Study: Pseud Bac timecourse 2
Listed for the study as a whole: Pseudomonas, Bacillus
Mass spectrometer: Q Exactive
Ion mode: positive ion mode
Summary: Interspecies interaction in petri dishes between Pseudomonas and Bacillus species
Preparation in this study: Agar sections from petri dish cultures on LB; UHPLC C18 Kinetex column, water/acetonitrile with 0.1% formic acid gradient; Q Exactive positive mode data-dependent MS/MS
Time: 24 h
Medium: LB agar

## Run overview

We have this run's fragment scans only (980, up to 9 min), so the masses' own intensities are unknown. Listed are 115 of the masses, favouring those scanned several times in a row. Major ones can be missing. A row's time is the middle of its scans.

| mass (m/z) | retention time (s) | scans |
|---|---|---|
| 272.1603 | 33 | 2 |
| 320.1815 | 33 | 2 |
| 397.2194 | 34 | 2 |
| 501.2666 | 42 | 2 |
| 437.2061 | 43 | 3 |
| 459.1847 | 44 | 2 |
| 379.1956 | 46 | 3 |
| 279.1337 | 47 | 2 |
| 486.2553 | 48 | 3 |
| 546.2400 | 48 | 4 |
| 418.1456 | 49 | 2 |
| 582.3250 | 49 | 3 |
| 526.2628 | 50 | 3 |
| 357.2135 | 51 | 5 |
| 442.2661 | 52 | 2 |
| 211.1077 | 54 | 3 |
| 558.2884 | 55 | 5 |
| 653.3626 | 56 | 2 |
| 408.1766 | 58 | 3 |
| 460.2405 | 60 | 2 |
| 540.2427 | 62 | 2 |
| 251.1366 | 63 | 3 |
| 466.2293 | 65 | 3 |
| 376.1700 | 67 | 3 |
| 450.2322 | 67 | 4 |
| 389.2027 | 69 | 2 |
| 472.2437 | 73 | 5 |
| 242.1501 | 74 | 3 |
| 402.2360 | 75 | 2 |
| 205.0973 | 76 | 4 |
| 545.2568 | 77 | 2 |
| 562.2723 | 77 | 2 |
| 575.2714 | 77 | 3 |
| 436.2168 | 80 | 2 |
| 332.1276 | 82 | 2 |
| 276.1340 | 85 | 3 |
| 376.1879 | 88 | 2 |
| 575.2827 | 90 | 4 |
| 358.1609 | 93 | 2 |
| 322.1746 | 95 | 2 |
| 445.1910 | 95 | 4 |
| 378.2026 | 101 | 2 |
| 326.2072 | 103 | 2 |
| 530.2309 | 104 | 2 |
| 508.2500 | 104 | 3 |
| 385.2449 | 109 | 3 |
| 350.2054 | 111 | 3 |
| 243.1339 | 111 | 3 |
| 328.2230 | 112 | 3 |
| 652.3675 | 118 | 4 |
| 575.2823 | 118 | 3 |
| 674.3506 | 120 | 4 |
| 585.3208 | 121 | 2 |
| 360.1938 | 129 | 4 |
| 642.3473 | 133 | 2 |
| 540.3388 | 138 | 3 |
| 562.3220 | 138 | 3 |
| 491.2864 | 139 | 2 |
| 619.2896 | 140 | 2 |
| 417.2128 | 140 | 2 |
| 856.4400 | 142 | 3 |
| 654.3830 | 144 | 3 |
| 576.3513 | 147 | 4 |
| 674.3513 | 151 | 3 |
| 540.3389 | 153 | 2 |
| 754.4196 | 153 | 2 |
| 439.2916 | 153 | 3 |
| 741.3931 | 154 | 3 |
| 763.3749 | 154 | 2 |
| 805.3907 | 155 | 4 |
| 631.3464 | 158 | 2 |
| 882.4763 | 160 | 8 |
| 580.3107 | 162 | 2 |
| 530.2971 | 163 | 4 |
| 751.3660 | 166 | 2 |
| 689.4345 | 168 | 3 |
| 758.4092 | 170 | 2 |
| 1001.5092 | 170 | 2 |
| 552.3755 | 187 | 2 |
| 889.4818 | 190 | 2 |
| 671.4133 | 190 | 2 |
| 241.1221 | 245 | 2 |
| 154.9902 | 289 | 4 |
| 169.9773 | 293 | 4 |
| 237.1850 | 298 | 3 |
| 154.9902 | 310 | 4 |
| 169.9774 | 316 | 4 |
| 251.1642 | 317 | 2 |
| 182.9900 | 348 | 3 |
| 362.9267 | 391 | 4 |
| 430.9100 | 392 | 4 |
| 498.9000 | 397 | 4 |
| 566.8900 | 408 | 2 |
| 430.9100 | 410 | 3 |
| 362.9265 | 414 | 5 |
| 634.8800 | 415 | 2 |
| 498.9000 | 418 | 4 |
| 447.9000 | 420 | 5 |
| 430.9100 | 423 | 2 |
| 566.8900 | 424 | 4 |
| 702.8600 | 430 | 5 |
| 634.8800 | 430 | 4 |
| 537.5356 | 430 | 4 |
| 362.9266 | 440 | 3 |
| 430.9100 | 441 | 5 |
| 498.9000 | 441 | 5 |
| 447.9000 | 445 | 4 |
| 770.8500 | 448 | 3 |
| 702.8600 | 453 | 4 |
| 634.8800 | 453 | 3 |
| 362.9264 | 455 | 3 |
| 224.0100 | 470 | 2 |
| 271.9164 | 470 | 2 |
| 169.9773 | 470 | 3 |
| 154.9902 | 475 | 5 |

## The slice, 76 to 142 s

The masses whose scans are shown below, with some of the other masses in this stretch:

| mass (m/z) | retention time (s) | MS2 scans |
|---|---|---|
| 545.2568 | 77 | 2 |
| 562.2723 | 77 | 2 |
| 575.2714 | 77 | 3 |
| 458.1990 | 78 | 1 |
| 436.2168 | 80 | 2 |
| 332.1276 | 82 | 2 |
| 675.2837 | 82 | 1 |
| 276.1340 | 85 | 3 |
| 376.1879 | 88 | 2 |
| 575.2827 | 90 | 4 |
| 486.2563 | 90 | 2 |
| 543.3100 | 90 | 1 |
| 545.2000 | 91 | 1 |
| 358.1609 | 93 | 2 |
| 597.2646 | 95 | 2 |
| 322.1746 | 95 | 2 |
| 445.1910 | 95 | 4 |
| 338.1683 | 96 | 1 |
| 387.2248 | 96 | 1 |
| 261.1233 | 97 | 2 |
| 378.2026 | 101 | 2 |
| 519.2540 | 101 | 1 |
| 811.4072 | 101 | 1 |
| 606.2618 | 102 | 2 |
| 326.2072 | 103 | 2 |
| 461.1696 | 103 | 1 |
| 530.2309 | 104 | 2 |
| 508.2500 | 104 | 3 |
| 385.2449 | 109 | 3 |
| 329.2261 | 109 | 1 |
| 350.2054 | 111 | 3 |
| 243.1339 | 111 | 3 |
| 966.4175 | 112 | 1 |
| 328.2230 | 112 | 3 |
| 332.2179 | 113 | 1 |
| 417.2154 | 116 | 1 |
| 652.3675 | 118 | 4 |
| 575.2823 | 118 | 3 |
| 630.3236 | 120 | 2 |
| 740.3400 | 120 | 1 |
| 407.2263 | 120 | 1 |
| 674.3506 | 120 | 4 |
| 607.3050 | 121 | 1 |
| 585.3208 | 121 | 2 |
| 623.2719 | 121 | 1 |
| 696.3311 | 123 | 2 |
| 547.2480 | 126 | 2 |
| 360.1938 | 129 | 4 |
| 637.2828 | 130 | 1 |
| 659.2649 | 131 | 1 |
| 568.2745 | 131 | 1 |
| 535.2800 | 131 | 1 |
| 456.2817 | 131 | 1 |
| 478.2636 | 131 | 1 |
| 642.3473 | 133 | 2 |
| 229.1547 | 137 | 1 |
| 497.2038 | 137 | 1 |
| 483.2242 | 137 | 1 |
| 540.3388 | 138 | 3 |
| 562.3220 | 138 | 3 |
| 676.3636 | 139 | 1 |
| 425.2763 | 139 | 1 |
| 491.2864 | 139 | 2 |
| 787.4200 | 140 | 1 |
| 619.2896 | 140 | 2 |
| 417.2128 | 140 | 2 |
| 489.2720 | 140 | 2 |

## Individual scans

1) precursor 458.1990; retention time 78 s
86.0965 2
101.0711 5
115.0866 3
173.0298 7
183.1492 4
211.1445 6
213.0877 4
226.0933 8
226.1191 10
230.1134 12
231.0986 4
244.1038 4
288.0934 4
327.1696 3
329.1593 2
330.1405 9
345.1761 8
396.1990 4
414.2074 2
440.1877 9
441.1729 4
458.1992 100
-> Neutral losses: NH3 to 441.1729, H2O to 440.1877. By mass alone: 115.0866 C5H11N2O+, 101.0711 C4H9N2O+, 86.0965 C5H12N+. Possible markers: 86.0965 (leucine or isoleucine immonium). Tentative formulas, best first: C17H28N7O8+ 0.34.

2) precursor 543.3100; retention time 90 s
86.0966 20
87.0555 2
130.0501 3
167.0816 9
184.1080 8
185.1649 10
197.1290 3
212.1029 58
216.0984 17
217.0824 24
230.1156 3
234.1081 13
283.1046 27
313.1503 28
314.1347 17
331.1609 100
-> By mass alone: 167.0816 C8H11N2O2+, 86.0966 C5H12N+. Possible markers: 86.0966 (leucine or isoleucine immonium).

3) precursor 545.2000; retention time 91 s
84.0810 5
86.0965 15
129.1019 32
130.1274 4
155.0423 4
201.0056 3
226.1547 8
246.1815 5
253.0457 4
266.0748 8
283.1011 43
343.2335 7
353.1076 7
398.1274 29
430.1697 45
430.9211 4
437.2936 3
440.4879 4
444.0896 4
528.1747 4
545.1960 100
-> By mass alone: 86.0965 C5H12N+, 84.0810 C5H10N+. Possible markers: 86.0965 (leucine or isoleucine immonium). Tentative formulas, best first: C27H30N4NaO7+ 0.21.

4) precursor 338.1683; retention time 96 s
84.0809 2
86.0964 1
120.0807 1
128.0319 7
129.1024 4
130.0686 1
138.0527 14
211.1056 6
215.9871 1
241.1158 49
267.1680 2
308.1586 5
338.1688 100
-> Ion C14H25N3NaO5+, likely [M+Na]+ of C14H25N3O5; structure open. Estimated probability 0.99.
Assigned peaks: 84.0809 C5H10N+ | 128.0319 C3H7NNaO3+ | 129.1024 C6H13N2O+ | 138.0527 C5H9NNaO2+ | 211.1056 C8H16N2NaO3+ | 241.1158 C9H18N2NaO4+ (C5H7NO lost) | 308.1586 C13H23N3NaO4+ (CH2O lost) | 338.1688 C14H25N3NaO5+ precursor
Chance of each structure for C14H25N3O5 [M+Na]+: Ser-Ile-Pro, CCC(C)C(NC(=O)C(N)CO)C(=O)N1CCCC1C(=O)O: 9% | Ser-Leu-Pro, CC(C)CC(NC(=O)C(N)CO)C(=O)N1CCCC1C(=O)O: 4% | other: 87%

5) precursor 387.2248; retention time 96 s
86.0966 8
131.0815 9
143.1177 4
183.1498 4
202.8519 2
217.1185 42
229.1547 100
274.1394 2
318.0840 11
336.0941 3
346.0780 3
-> Ion C17H31N4O6+, likely [M+H]+ of C17H30N4O6; structure open. Estimated probability 0.82.
Assigned peaks: 86.0966 C5H12N+ | 131.0815 C5H11N2O2+ | 143.1177 C7H15N2O+ | 217.1185 C9H17N2O4+ | 229.1547 C11H21N2O3+

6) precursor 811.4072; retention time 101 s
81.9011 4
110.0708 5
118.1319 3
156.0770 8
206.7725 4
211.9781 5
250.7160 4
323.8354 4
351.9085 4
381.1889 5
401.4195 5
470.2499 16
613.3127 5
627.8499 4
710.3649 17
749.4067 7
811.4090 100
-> By mass alone: 156.0770 C6H10N3O2+, 110.0708 C5H8N3+. Possible markers: 110.0708 (histidine immonium).

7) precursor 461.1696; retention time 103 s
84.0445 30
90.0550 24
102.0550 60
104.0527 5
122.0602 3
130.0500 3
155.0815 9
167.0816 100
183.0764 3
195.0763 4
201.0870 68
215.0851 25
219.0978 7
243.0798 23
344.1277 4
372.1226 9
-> Ion C18H29N4O8S+, likely [M+H]+ of C18H28N4O8S; structure open. Estimated probability 0.86.
Assigned peaks: 84.0445 C4H6NO+ | 90.0550 C3H8NO2+ | 102.0550 C4H8NO2+ | 104.0527 C4H10NS+ | 155.0815 C7H11N2O2+ | 167.0816 C8H11N2O2+ | 201.0870 C8H13N2O4+ | 219.0978 C8H15N2O5+ | 372.1226 C15H22N3O6S+ (C3H7NO2 lost)
Chance of each structure for C18H28N4O8S [M+H]+: CSCCC(NC(=O)C1CCC(=O)N1)C(=O)NC(CCC(=O)O)C(=O)NC(C)C(=O)O (in silico): 13% | other: 87%

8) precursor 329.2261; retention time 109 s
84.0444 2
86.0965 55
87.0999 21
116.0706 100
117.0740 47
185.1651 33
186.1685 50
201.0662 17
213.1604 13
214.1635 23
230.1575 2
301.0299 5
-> [M+H]+ of C16H29N3O4; a weak lead is Ile-Pro-Val, CCC(C)C(N)C(=O)N1CCCC1C(=O)NC(C(=O)O)C(C)C or something close to it. The selected precursor is its M+1 isotope peak. Estimated probability 0.51.

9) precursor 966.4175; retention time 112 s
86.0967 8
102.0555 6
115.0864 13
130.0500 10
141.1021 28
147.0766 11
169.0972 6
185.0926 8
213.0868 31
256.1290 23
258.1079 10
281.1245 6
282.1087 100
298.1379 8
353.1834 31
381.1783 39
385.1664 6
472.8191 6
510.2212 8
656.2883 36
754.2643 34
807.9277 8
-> By mass alone: 169.0972 C8H13N2O2+, 147.0766 C5H11N2O3+, 141.1021 C7H13N2O+, 130.0500 C5H8NO3+, 115.0864 C5H11N2O+, 102.0555 C4H8NO2+, 86.0967 C5H12N+.

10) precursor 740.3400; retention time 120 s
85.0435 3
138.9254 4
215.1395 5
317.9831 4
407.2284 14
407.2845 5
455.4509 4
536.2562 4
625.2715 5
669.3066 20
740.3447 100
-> Ion C30H51N7NaO13+, likely [M+Na]+ of C30H51N7O13; structure open. Another ion of the same compound would help confirm this. Estimated probability 0.70.
Assigned peaks: 215.1395 C10H19N2O3+ | 740.3447 C30H51N7NaO13+ precursor

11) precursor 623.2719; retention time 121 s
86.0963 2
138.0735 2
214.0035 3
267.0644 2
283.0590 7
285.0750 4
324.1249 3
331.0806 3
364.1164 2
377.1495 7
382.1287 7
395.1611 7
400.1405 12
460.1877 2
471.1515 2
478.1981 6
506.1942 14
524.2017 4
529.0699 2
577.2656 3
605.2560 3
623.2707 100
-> Neutral losses: CH2O2 to 577.2656. By mass alone: 86.0963 C5H12N+. Tentative formulas, best first: C32H39N4O9+ 0.10.

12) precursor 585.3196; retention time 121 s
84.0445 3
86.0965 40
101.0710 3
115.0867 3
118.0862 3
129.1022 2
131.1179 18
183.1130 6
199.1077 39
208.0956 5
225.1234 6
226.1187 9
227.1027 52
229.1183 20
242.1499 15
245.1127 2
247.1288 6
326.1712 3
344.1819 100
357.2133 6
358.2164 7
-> By mass alone: 131.1179 C6H15N2O+, 86.0965 C5H12N+. Possible markers: 86.0965 (leucine or isoleucine immonium).

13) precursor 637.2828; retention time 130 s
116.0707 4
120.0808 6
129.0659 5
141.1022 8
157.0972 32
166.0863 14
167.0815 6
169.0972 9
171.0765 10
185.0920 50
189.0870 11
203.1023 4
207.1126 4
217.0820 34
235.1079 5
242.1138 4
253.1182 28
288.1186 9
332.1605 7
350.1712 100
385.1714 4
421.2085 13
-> Ion C28H41N6O11+, likely [M+H]+ of C28H40N6O11; structure open. Estimated probability 0.99.
Assigned peaks: 116.0707 C5H10NO2+ | 120.0808 C8H10N+ | 129.0659 C5H9N2O2+ | 141.1022 C7H13N2O+ | 157.0972 C7H13N2O2+ | 166.0863 C9H12NO2+ | 167.0815 C8H11N2O2+ | 169.0972 C8H13N2O2+ | 171.0765 C7H11N2O3+ | 185.0920 C8H13N2O3+ | 189.0870 C7H13N2O4+ | 207.1126 C11H15N2O2+ | 217.0820 C8H13N2O5+ | 235.1079 C12H15N2O3+ | 253.1182 C12H17N2O4+ | 288.1186 C11H18N3O6+ | 332.1605 C17H22N3O4+ | 350.1712 C17H24N3O5+
Chance of each structure for C28H40N6O11 [M+H]+: CC(NC(=O)C(CC(=O)O)NC(=O)C(N)C(C)O)C(=O)N1CCCC1C(=O)NC(CO)C(=O)NC(Cc1ccccc1)C(=O)O (in silico): 10% | other: 90%

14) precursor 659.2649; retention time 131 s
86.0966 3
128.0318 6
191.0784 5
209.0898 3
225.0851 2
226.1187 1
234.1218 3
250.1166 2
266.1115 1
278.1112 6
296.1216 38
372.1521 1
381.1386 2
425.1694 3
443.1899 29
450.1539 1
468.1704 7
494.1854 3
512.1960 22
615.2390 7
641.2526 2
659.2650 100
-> Comes out with scan 13, and the two masses fit one molecule, C28H40N6O11, as [M+H]+ there and [M+Na]+ here. So this ion is probably C28H40N6NaO11+.
Assigned peaks: 86.0966 C5H12N+ | 128.0318 C3H7NNaO3+ | 209.0898 C8H14N2NaO3+ | 234.1218 C10H17N3NaO2+ | 250.1166 C10H17N3NaO3+ | 278.1112 C11H17N3NaO4+ | 296.1216 C11H19N3NaO5+ | 468.1704 C17H27N5NaO9+ | 494.1854 C19H29N5NaO9+ | 512.1960 C19H31N5NaO10+ | 641.2526 C28H38N6NaO10+ (H2O lost) | 659.2650 C28H40N6NaO11+ precursor

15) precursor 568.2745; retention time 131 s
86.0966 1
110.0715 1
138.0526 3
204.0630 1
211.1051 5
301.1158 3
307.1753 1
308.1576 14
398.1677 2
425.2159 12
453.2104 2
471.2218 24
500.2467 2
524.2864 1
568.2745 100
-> Ion C27H39N5NaO7+, likely [M+Na]+ of C27H39N5O7; structure open. Estimated probability 1.00.
Assigned peaks: 138.0526 C5H9NNaO2+ | 211.1051 C8H16N2NaO3+ | 301.1158 C14H18N2NaO4+ | 425.2159 C21H30N4NaO4+ | 453.2104 C22H30N4NaO5+ | 500.2467 C23H35N5NaO6+ (C4H4O lost) | 568.2745 C27H39N5NaO7+ precursor
Chance of each structure for C27H39N5O7 [M+Na]+: CC(N)C(=O)NC(C(=O)N1CCCC1C(=O)NC(Cc1ccc(O)cc1)C(=O)N1CCCC1C(=O)O)C(C)C: 8% | CC(C)CC(N)C(=O)NCC(=O)N1CCCC1C(=O)NC(Cc1ccc(O)cc1)C(=O)N1CCCC1C(=O)O (in silico): 5% | other: 87%

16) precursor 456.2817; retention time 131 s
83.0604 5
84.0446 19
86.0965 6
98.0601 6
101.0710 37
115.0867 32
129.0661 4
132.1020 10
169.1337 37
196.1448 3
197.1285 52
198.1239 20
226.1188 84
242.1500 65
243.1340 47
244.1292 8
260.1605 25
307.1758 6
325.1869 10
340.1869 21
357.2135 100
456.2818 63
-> Ion C21H38N5O6+, likely [M+H]+ of C21H37N5O6; structure open. Estimated probability 1.00.
Assigned peaks: 83.0604 C4H7N2+ | 84.0446 C4H6NO+ | 86.0965 C5H12N+ | 98.0601 C5H8NO+ | 101.0710 C4H9N2O+ | 115.0867 C5H11N2O+ | 129.0661 C5H9N2O2+ | 132.1020 C6H14NO2+ | 169.1337 C9H17N2O+ | 197.1285 C10H17N2O2+ | 198.1239 C9H16N3O2+ | 226.1188 C10H16N3O3+ | 242.1500 C11H20N3O3+ | 243.1340 C11H19N2O4+ | 244.1292 C10H18N3O4+ | 260.1605 C11H22N3O4+ | 307.1758 C15H23N4O3+ | 325.1869 C15H25N4O4+ | 340.1869 C16H26N3O5+ | 357.2135 C16H29N4O5+ (C5H9NO lost) | 456.2818 C21H38N5O6+ precursor
Chance of each structure for C21H37N5O6 [M+H]+: CC(C)CC(NC(=O)C(CCC(N)=O)NC(=O)C1CCCN1C(=O)C(N)C(C)C)C(=O)O (in silico): 15% | CCC(C)C(NC(=O)C(CCC(N)=O)NC(=O)C1CCCN1C(=O)C(N)C(C)C)C(=O)O (in silico): 5% | other: 80%

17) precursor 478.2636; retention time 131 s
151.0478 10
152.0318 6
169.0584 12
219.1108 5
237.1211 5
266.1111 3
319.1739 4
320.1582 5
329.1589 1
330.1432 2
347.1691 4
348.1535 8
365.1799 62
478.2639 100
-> Comes out with scan 16, and the two masses fit one molecule, C21H37N5O6, as [M+H]+ there and [M+Na]+ here. So this ion is probably C21H37N5NaO6+.
Assigned peaks: 151.0478 C5H8N2NaO2+ | 152.0318 C5H7NNaO3+ | 169.0584 C5H10N2NaO3+ | 219.1108 C10H16N2NaO2+ | 237.1211 C10H18N2NaO3+ | 266.1111 C10H17N3NaO4+ | 319.1739 C14H24N4NaO3+ | 320.1582 C14H23N3NaO4+ | 347.1691 C15H24N4NaO4+ | 348.1535 C15H23N3NaO5+ | 365.1799 C15H26N4NaO5+ | 478.2639 C21H37N5NaO6+ precursor

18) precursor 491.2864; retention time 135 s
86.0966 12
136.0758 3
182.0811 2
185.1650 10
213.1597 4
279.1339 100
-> Ion C25H39N4O6+, likely [M+H]+ of C25H38N4O6; structure open. Estimated probability 1.00.
Assigned peaks: 86.0966 C5H12N+ | 185.1650 C10H21N2O+ | 279.1339 C14H19N2O4+
Chance of each structure for C25H38N4O6 [M+H]+: CCC(C)C(NC(=O)C(N)C(C)C)C(=O)N1CCCC1C(=O)NC(Cc1ccc(O)cc1)C(=O)O (in silico): 5% | CC(C)CC(N)C(=O)NC(C(=O)N1CCCC1C(=O)NC(Cc1ccc(O)cc1)C(=O)O)C(C)C (in silico): 3% | CCC(C)C(N)C(=O)NC(C(=O)N1CCCC1C(=O)NC(Cc1ccc(O)cc1)C(=O)O)C(C)C (in silico): 3% | CC(C)CC(NC(=O)C(N)C(C)C)C(=O)N1CCCC1C(=O)NC(Cc1ccc(O)cc1)C(=O)O (in silico): 3% | other: 86%

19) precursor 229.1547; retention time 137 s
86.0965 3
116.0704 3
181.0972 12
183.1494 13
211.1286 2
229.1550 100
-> Ion C11H21N2O3+, likely [M+H]+ of C11H20N2O3; structure open. Estimated probability 0.86.
Assigned peaks: 86.0965 C5H12N+ | 116.0704 C5H10NO2+ | 181.0972 C9H13N2O2+ | 183.1494 C10H19N2O+ (CH2O2 lost) | 229.1550 C11H21N2O3+ precursor

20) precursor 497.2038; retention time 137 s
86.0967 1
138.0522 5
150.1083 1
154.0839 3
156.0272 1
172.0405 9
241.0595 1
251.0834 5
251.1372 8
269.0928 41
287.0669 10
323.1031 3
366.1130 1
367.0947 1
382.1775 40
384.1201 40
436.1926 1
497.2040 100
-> Ion C20H34N4NaO7S+, likely [M+Na]+ of C20H34N4O7S; structure open. Estimated probability 0.99.
Assigned peaks: 138.0522 C5H9NNaO2+ | 154.0839 C6H13NNaO2+ | 172.0405 C5H11NNaO2S+ | 251.1372 C11H20N2NaO3+ | 382.1775 C16H29N3NaO4S+ | 384.1201 C14H23N3NaO6S+ | 497.2040 C20H34N4NaO7S+ precursor
Chance of each structure for C20H34N4O7S [M+Na]+: CCC(C)C(NC(=O)C1CCCN1C(=O)C(CCSC)NC(=O)C(N)CC(=O)O)C(=O)O (in silico): 8% | CSCCC(NC(=O)C(N)CC(=O)O)C(=O)N1CCCC1C(=O)NC(CC(C)C)C(=O)O (in silico): 6% | other: 86%

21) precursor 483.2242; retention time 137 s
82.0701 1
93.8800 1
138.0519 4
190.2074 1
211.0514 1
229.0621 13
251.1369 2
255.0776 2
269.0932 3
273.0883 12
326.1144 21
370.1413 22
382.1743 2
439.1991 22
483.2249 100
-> Ion C20H36N4NaO6S+, likely [M+Na]+ of C20H36N4O6S; structure open. Estimated probability 0.99. Class: Carboxylic acids and derivatives.
Assigned peaks: 251.1369 C11H20N2NaO3+ | 269.0932 C10H18N2NaO3S+ | 326.1144 C12H21N3NaO4S+ | 370.1413 C14H25N3NaO5S+ | 483.2249 C20H36N4NaO6S+ precursor
Chance of each structure for C20H36N4O6S [M+Na]+: CSCCC(NC(=O)C(N)C(C)O)C(=O)N1CCCC1C(=O)NC(CC(C)C)C(=O)O (in silico): 6% | CCC(C)C(NC(=O)C1CCCN1C(=O)C(CCSC)NC(=O)C(N)C(C)O)C(=O)O (in silico): 5% | other: 89%

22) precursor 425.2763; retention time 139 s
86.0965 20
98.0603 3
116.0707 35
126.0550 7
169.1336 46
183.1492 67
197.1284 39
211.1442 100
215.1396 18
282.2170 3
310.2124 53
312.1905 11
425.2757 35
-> Ion C21H37N4O5+, likely [M+H]+ of C21H36N4O5; structure open. Estimated probability 1.00.
Assigned peaks: 86.0965 C5H12N+ | 116.0707 C5H10NO2+ | 126.0550 C6H8NO2+ | 169.1336 C9H17N2O+ | 183.1492 C10H19N2O+ | 197.1284 C10H17N2O2+ | 211.1442 C11H19N2O2+ | 215.1396 C10H19N2O3+ | 310.2124 C16H28N3O3+ | 312.1905 C15H26N3O4+ | 425.2757 C21H37N4O5+ precursor
Chance of each structure for C21H36N4O5 [M+H]+: CC(C)CC(N)C(=O)N1CCCC1C(=O)NC(C(=O)N1CCCC1C(=O)O)C(C)C (in silico): 14% | CCC(C)C(N)C(=O)N1CCCC1C(=O)NC(C(=O)N1CCCC1C(=O)O)C(C)C (in silico): 4% | other: 82%

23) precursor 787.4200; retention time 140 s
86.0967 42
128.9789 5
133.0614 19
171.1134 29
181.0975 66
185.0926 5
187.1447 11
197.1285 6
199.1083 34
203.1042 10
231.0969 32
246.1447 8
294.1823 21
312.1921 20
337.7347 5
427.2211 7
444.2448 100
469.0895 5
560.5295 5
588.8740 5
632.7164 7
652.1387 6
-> Ion C34H59N8O13+, likely [M+H]+ of C34H58N8O13; structure open. Estimated probability 0.91.
Assigned peaks: 86.0967 C5H12N+ | 133.0614 C4H9N2O3+ | 171.1134 C8H15N2O2+ | 181.0975 C9H13N2O2+ | 185.0926 C8H13N2O3+ | 187.1447 C9H19N2O2+ | 197.1285 C10H17N2O2+ | 199.1083 C9H15N2O3+ | 203.1042 C9H11N6+ | 231.0969 C9H15N2O5+ | 246.1447 C10H20N3O4+ | 469.0895 C11H17N8O13+

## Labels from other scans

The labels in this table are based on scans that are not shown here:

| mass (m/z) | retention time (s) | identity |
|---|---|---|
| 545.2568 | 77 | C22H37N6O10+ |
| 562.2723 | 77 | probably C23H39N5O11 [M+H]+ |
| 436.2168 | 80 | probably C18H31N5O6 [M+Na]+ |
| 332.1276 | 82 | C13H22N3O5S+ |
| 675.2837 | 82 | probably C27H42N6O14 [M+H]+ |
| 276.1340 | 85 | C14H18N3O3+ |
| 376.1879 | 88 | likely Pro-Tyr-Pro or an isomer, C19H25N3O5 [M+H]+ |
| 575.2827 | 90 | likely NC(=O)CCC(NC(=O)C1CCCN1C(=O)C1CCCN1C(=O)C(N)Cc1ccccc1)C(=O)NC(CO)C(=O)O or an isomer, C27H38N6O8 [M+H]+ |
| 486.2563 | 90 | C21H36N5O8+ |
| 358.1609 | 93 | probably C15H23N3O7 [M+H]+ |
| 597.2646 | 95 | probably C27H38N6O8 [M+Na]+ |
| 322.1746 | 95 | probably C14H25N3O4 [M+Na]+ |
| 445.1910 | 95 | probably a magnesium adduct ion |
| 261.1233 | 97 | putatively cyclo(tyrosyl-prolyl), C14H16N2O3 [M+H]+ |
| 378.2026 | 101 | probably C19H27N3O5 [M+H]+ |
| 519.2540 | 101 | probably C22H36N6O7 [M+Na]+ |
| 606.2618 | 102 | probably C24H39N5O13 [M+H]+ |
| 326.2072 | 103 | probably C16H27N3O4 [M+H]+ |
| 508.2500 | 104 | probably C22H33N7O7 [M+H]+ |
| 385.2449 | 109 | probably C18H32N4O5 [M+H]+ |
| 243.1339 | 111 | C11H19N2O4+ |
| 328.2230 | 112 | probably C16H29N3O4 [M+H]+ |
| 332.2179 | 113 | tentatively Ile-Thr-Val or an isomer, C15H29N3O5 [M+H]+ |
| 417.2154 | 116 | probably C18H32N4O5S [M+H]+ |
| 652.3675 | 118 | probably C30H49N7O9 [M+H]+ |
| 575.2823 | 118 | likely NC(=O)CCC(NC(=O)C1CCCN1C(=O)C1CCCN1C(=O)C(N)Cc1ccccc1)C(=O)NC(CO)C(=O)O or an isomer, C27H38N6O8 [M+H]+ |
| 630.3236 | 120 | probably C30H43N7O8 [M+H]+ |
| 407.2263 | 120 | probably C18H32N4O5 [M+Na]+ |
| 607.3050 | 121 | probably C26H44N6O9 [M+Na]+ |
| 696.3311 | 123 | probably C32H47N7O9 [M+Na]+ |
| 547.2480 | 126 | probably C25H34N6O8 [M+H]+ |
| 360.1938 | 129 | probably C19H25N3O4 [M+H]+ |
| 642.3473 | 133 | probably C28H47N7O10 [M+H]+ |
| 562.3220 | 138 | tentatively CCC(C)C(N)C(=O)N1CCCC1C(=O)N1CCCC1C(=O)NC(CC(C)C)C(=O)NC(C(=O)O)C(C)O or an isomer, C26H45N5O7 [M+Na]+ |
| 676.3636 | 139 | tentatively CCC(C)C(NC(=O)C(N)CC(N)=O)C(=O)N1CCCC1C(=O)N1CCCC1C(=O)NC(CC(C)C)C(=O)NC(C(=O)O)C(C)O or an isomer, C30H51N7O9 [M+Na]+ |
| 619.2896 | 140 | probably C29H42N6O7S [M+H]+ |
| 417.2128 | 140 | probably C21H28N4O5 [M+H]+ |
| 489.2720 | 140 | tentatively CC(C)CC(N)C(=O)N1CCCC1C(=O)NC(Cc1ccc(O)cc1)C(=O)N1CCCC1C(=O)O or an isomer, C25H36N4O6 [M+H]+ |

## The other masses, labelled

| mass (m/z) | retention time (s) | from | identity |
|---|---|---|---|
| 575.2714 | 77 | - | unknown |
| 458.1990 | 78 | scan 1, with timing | probably [M+2Na-H]+ of the molecule that gives 436.2168 (C18H31N5O6) |
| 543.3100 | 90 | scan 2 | unknown |
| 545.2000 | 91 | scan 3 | unknown |
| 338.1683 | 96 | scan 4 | probably C14H25N3O5 [M+Na]+ |
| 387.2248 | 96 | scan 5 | probably C17H30N4O6 [M+H]+ |
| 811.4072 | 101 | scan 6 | unknown |
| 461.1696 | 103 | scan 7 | probably C18H28N4O8S [M+H]+ |
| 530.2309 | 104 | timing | probably [M+Na]+ of the molecule that gives 508.2500 (C22H33N7O7) |
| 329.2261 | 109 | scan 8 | perhaps an isotope peak of C16H30N3O4+ |
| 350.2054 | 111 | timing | probably [M+Na]+ of the molecule that gives 328.2230 (C16H29N3O4) |
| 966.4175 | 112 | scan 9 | unknown |
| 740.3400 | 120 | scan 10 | probably C30H51N7O13 [M+Na]+ |
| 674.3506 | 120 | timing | probably [M+Na]+ of the molecule that gives 652.3675 (C30H49N7O9) |
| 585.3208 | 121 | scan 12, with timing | probably [M+H]+ of the molecule that gives 607.3050 (C26H44N6O9) |
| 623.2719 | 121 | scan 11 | unknown |
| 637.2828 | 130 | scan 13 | probably C28H40N6O11 [M+H]+ |
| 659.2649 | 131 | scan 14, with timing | probably [M+Na]+ of the molecule that gives 637.2828 (C28H40N6O11) |
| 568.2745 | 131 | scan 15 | probably C27H39N5O7 [M+Na]+ |
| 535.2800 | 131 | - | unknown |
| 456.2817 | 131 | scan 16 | probably C21H37N5O6 [M+H]+ |
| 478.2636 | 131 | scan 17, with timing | probably [M+Na]+ of the molecule that gives 456.2817 (C21H37N5O6) |
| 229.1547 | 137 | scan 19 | probably C11H20N2O3 [M+H]+ |
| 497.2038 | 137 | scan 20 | probably C20H34N4O7S [M+Na]+ |
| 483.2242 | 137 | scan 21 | probably C20H36N4O6S [M+Na]+ |
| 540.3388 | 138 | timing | probably [M+H]+ of the molecule that gives 562.3220 (C26H45N5O7) |
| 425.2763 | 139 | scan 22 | probably C21H36N4O5 [M+H]+ |
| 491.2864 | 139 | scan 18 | probably C25H38N4O6 [M+H]+ |
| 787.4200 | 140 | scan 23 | probably C34H58N8O13 [M+H]+ |

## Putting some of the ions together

- At 80 s, 2 masses probably come from one molecule, C18H31N5O6: 436.2168 [M+Na]+ and 458.1990 [M+2Na-H]+.
- At 104 s, 2 masses probably come from one molecule, C22H33N7O7: 508.2500 [M+H]+ and 530.2309 [M+Na]+.
- At 112 s, 2 masses probably come from one molecule, C16H29N3O4: 328.2230 [M+H]+ and 350.2054 [M+Na]+.
- At 118 s, 2 masses probably come from one molecule, C30H49N7O9: 652.3675 [M+H]+ and 674.3506 [M+Na]+.
- At 121 s, 2 masses probably come from one molecule, C26H44N6O9: 607.3050 [M+Na]+ and 585.3208 [M+H]+.
- At 130 s, 2 masses probably come from one molecule, C28H40N6O11: 637.2828 [M+H]+ and 659.2649 [M+Na]+.
- At 131 s, 2 masses probably come from one molecule, C21H37N5O6: 456.2817 [M+H]+ and 478.2636 [M+Na]+.
- At 138 s, 2 masses probably come from one molecule, tentatively CCC(C)C(N)C(=O)N1CCCC1C(=O)N1CCCC1C(=O)NC(CC(C)C)C(=O)NC(C(=O)O)C(C)O or an isomer (C26H45N5O7): 562.3220 [M+Na]+ and 540.3388 [M+H]+.